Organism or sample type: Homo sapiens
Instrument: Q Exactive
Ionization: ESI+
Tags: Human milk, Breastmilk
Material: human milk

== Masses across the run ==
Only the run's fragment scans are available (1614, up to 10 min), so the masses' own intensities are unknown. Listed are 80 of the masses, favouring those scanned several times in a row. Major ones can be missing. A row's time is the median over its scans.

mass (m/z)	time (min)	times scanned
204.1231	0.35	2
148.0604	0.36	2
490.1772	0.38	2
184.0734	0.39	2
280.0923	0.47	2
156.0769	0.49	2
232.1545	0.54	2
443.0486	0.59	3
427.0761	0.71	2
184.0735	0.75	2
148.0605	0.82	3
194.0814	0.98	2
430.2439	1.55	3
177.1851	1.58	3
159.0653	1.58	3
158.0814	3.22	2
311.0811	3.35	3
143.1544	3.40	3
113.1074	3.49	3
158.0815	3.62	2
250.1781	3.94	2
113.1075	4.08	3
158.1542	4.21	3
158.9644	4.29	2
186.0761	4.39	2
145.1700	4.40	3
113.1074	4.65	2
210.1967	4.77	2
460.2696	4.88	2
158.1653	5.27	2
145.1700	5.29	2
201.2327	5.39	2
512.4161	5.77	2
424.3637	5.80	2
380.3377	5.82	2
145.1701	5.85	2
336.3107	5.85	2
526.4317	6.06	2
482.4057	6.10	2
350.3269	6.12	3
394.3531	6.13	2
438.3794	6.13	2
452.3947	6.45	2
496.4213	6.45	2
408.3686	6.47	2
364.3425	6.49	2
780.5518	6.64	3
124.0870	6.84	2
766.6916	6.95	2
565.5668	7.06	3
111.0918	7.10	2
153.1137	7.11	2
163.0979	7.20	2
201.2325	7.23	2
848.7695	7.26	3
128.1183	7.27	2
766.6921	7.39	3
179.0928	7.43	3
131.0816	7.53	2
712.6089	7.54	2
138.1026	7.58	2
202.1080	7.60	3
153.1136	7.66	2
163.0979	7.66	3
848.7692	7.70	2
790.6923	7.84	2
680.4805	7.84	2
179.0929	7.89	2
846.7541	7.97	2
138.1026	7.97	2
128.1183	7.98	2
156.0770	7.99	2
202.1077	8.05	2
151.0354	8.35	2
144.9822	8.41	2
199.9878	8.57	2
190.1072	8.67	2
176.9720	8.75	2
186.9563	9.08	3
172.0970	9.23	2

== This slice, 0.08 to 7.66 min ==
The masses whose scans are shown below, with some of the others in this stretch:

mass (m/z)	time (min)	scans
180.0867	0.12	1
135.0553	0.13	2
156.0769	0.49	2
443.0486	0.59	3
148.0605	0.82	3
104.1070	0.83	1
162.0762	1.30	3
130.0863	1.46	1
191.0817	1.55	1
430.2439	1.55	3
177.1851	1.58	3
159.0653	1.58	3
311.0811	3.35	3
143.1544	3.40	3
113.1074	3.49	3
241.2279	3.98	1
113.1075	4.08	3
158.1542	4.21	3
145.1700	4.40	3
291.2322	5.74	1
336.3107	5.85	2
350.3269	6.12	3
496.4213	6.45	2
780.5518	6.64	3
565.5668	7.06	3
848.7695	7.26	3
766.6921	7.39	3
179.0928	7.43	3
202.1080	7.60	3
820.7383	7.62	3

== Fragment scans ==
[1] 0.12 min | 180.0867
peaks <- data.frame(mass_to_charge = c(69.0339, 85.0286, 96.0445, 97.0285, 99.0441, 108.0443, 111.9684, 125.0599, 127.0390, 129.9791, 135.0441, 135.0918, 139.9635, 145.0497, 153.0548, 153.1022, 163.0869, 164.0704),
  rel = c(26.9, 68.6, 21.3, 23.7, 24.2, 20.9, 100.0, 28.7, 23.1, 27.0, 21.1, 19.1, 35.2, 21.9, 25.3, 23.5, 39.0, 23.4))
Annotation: Tentative composition C6H14NO5+. Some main peaks are unassigned, so the spectrum may be mixed.

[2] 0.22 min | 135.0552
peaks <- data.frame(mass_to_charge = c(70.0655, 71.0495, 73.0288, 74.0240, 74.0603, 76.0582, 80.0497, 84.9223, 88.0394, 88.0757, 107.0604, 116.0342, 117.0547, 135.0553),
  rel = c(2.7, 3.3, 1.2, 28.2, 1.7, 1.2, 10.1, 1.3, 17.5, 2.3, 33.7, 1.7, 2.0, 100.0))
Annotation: Composition C7H7N2O+; not identified further. This scan alone may not settle the call.

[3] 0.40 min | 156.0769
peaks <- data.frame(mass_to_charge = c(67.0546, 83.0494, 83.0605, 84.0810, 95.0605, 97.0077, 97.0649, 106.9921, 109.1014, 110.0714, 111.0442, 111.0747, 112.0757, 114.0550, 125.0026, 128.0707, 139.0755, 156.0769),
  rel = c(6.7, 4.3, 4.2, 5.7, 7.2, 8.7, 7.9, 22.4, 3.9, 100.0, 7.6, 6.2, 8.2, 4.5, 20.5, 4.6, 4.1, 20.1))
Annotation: [M+H]+ of C6H9N3O2; best candidate, uncertain: histidine, NC(Cc1c[nH]cn1)C(=O)O.
Peak formulas, by exact mass:
  m/z 156.0769 C6H10N3O2+ (precursor)
  m/z 114.0550 C5H8NO2+ (CH2N2 lost)
  m/z 110.0714 C5H8N3+ (CH2O2 lost)
  m/z 95.0605 C5H7N2+ (CH3NO2 lost)
  m/z 84.0810 C5H10N+ (CN2O2 lost)
  m/z 83.0605 C4H7N2+ (C2H3NO2 lost)
  m/z 83.0494 C5H7O+ (CH3N3O lost)
  m/z 67.0546 C5H7+ (CH3N3O2 lost)
Chance of each structure for C6H9N3O2 [M+H]+:
  histidine, NC(Cc1c[nH]cn1)C(=O)O 58%
  not listed 42%

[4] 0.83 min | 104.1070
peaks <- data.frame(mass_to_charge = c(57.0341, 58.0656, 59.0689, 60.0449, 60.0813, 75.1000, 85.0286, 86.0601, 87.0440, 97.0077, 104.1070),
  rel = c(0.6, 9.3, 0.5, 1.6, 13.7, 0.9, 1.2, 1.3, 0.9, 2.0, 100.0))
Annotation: Composition C5H14NO+; not identified further. Class: Organonitrogen compounds. Possibly formed in the source.
Peak formulas, by exact mass:
  m/z 104.1070 C5H14NO+ (precursor)
  m/z 60.0813 C3H10N+ (C2H4O lost)
  m/z 60.0449 C2H6NO+ (C3H8 lost)
  m/z 58.0656 C3H8N+ (C2H6O lost)
  m/z 57.0341 C3H5O+

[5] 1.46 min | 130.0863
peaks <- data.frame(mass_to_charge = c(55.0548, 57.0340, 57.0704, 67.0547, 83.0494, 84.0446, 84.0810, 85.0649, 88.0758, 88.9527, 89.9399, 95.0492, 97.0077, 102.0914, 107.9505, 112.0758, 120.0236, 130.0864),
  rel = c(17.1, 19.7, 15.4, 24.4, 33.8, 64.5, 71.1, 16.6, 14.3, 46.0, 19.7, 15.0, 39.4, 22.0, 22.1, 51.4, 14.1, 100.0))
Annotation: Composition C6H12NO2+; not identified further.
Peak formulas, by exact mass:
  m/z 130.0864 C6H12NO2+ (precursor)
  m/z 112.0758 C6H10NO+ (H2O lost)
  m/z 102.0914 C5H12NO+ (CO lost)
  m/z 95.0492 C6H7O+ (H2O + NH3 lost)
  m/z 88.0758 C4H10NO+ (C2H2O lost)
  m/z 85.0649 C5H9O+ (CH3NO lost)
  m/z 84.0810 C5H10N+ (CH2O2 lost)
  m/z 84.0446 C4H6NO+ (C2H6O lost)
  m/z 83.0494 C5H7O+ (CH5NO lost)
  m/z 67.0547 C5H7+ (CH5NO2 lost)
  m/z 57.0704 C4H9+ (C2H3NO2 lost)
  m/z 57.0340 C3H5O+ (C3H7NO lost)
  m/z 55.0548 C4H7+ (C2H5NO2 lost)
Chance of each structure for C6H11NO2 [M+H]+:
  Nipecotic acid, O=C(O)C1CCCNC1 9%
  3-(hydroxymethyl)-3-methylpyrrolidin-2-one, CC1(CO)CCNC1=O 4%
  Isonipecotic acid, O=C(O)C1CCNCC1 4%
  not listed 83%

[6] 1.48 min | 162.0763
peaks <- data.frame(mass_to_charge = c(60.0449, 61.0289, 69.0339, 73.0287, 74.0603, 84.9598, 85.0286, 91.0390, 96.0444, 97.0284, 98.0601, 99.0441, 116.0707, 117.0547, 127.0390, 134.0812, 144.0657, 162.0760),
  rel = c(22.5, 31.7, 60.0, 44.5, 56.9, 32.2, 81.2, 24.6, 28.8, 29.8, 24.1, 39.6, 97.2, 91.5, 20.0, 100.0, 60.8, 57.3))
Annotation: C6H12NO4+ fits the precursor's mass; [M+H]+ of C6H11NO4. Structure not assigned.
Peak formulas, by exact mass:
  m/z 162.0760 C6H12NO4+ (precursor)
  m/z 144.0657 C6H10NO3+ (H2O lost)
  m/z 134.0812 C5H12NO3+ (CO lost)
  m/z 127.0390 C6H7O3+ (H2O + NH3 lost)
  m/z 117.0547 C5H9O3+ (CH3NO lost)
  m/z 116.0707 C5H10NO2+ (CH2O2 lost)
  m/z 99.0441 C5H7O2+ (CH5NO2 lost)
  m/z 98.0601 C5H8NO+ (CH2O2 + H2O lost)
  m/z 97.0284 C5H5O2+
  m/z 96.0444 C5H6NO+
  m/z 91.0390 C3H7O3+ (C3H5NO lost)
  m/z 85.0286 C4H5O2+ (C2H7NO2 lost)
  m/z 74.0603 C3H8NO+ (C3H4O3 lost)
  m/z 73.0287 C3H5O2+ (C3H7NO2 lost)
  m/z 69.0339 C4H5O+ (C2H7NO3 lost)
  m/z 61.0289 C2H5O2+ (C4H7NO2 lost)
  m/z 60.0449 C2H6NO+ (C4H6O3 lost)

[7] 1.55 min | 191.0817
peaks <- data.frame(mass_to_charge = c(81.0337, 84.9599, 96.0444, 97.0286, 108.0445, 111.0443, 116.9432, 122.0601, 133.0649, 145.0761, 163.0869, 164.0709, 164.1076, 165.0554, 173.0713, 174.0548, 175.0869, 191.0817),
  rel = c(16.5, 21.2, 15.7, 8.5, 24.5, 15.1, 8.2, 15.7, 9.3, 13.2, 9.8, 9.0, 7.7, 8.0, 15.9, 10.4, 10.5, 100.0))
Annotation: Composition C10H11N2O2+; not identified further.
Peak formulas, by exact mass:
  m/z 191.0817 C10H11N2O2+ (precursor)
  m/z 174.0548 C10H8NO2+ (NH3 lost)
  m/z 173.0713 C10H9N2O+ (H2O lost)
  m/z 164.0709 C9H10NO2+ (HCN lost)
  m/z 163.0869 C9H11N2O+ (CO lost)
  m/z 145.0761 C9H9N2+ (CH2O2 lost)
  m/z 133.0649 C9H9O+ (CH2N2O lost)
  m/z 122.0601 C7H8NO+ (C3H3NO lost)
  m/z 111.0443 C6H7O2+ (C4H4N2 lost)
  m/z 108.0445 C6H6NO+ (C4H5NO lost)
  m/z 97.0286 C5H5O2+ (C5H6N2 lost)
  m/z 96.0444 C5H6NO+ (C5H5NO lost)
  m/z 81.0337 C5H5O+ (C5H6N2O lost)

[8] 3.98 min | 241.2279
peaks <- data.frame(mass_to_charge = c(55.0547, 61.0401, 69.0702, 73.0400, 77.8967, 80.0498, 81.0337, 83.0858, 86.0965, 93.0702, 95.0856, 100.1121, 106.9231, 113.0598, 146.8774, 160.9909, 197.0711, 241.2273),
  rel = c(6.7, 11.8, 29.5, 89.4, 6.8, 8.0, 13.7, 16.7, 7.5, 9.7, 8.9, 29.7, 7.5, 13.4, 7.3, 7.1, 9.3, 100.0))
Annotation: Composition C14H29N2O+; not identified further.
Peak formulas, by exact mass:
  m/z 241.2273 C14H29N2O+ (precursor)
  m/z 100.1121 C6H14N+ (C8H15NO lost)
  m/z 95.0856 C7H11+ (C7H18N2O lost)
  m/z 93.0702 C7H9+
  m/z 86.0965 C5H12N+ (C9H17NO lost)
  m/z 83.0858 C6H11+ (C8H18N2O lost)
  m/z 81.0337 C5H5O+
  m/z 80.0498 C5H6N+
  m/z 73.0400 C2H5N2O+ (C12H24 lost)
  m/z 69.0702 C5H9+ (C9H20N2O lost)
  m/z 55.0547 C4H7+ (C10H22N2O lost)

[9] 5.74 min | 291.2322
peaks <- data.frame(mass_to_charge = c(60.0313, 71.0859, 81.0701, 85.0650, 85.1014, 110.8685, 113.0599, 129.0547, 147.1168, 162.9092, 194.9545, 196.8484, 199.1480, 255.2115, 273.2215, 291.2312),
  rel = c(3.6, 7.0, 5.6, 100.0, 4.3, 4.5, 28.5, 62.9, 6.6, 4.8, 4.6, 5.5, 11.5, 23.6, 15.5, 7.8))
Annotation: Likely formula C19H30O2 ([M+H]+, ion C19H31O2+). Class: Steroids and steroid derivatives.
Peak formulas, by exact mass:
  m/z 291.2312 C19H31O2+ (precursor)
  m/z 273.2215 C19H29O+ (H2O lost)
  m/z 255.2115 C19H27+ (2 H2O lost)
  m/z 147.1168 C11H15+ (C8H16O2 lost)
  m/z 113.0599 C6H9O2+ (C13H22 lost)
  m/z 85.1014 C6H13+
  m/z 85.0650 C5H9O+
  m/z 81.0701 C6H9+
  m/z 71.0859 C5H11+
Chance of each structure for C19H30O2 [M+H]+:
  androst-5-en-3beta,17beta-diol, CC12CCC(O)CC1=CCC1C2CCC2(C)C(O)CCC12 25%
  Cetadiol, CC12CCC3C(CC=C4CC(O)CCC43C)C1CC(O)C2 12%
  CC12CC(=O)CC1CCC1C2CCC2(C)C1CCC2(C)O 7%
  not listed 56%

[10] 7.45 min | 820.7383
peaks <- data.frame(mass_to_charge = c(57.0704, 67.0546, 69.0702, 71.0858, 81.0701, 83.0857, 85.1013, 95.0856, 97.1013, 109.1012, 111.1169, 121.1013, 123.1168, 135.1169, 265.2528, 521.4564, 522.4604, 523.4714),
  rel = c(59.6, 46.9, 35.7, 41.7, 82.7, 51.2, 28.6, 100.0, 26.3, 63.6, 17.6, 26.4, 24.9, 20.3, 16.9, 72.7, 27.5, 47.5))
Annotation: Likely formula C51H94O6 ([M+NH4]+, ion C51H98NO6+). Class: Glycerolipids.
Peak formulas, by exact mass:
  m/z 523.4714 C33H63O4+
  m/z 521.4564 C33H61O4+
  m/z 265.2528 C18H33O+
  m/z 135.1169 C10H15+
  m/z 123.1168 C9H15+
  m/z 121.1013 C9H13+
  m/z 111.1169 C8H15+
  m/z 109.1012 C8H13+
  m/z 97.1013 C7H13+
  m/z 95.0856 C7H11+
  m/z 85.1013 C6H13+
  m/z 83.0857 C6H11+
  m/z 81.0701 C6H9+
  m/z 71.0858 C5H11+
  m/z 69.0702 C5H9+
  m/z 67.0546 C5H7+
  m/z 57.0704 C4H9+

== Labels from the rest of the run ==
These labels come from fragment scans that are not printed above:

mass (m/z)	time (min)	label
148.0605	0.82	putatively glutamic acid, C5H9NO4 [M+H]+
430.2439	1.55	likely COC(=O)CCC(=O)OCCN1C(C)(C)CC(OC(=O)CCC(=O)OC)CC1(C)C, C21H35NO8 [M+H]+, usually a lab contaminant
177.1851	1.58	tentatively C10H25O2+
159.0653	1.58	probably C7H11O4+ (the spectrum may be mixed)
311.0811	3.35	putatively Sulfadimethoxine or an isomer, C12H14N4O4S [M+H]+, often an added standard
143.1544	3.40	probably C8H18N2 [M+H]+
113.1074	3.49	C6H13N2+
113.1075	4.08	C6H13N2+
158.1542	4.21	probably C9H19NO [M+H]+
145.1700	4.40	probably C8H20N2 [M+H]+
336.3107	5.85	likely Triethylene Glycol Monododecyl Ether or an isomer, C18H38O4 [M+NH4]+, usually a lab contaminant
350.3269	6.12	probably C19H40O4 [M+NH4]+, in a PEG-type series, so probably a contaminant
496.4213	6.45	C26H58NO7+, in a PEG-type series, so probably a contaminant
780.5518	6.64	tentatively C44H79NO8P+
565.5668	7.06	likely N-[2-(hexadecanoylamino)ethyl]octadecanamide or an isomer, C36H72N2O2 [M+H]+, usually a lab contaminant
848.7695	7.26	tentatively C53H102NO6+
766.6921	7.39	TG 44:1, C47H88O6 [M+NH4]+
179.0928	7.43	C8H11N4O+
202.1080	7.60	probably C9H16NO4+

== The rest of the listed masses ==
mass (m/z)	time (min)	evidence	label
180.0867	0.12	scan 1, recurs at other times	tentatively C6H14NO5+ (the spectrum may be mixed) (perhaps background, or a peak's tail)
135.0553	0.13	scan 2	probably C7H7N2O+
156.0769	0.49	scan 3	tentatively histidine, C6H9N3O2 [M+H]+
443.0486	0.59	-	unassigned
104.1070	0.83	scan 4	C5H14NO+
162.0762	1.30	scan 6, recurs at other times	probably C6H11NO4 [M+H]+ (perhaps background, or a peak's tail)
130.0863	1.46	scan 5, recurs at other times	C6H12NO2+ (perhaps background, or a peak's tail)
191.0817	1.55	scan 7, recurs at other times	C10H11N2O2+ (perhaps background, or a peak's tail)
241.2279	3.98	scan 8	C14H29N2O+
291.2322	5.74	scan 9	probably C19H30O2 [M+H]+
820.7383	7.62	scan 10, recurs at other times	probably C51H94O6 [M+NH4]+ (perhaps background, or a peak's tail)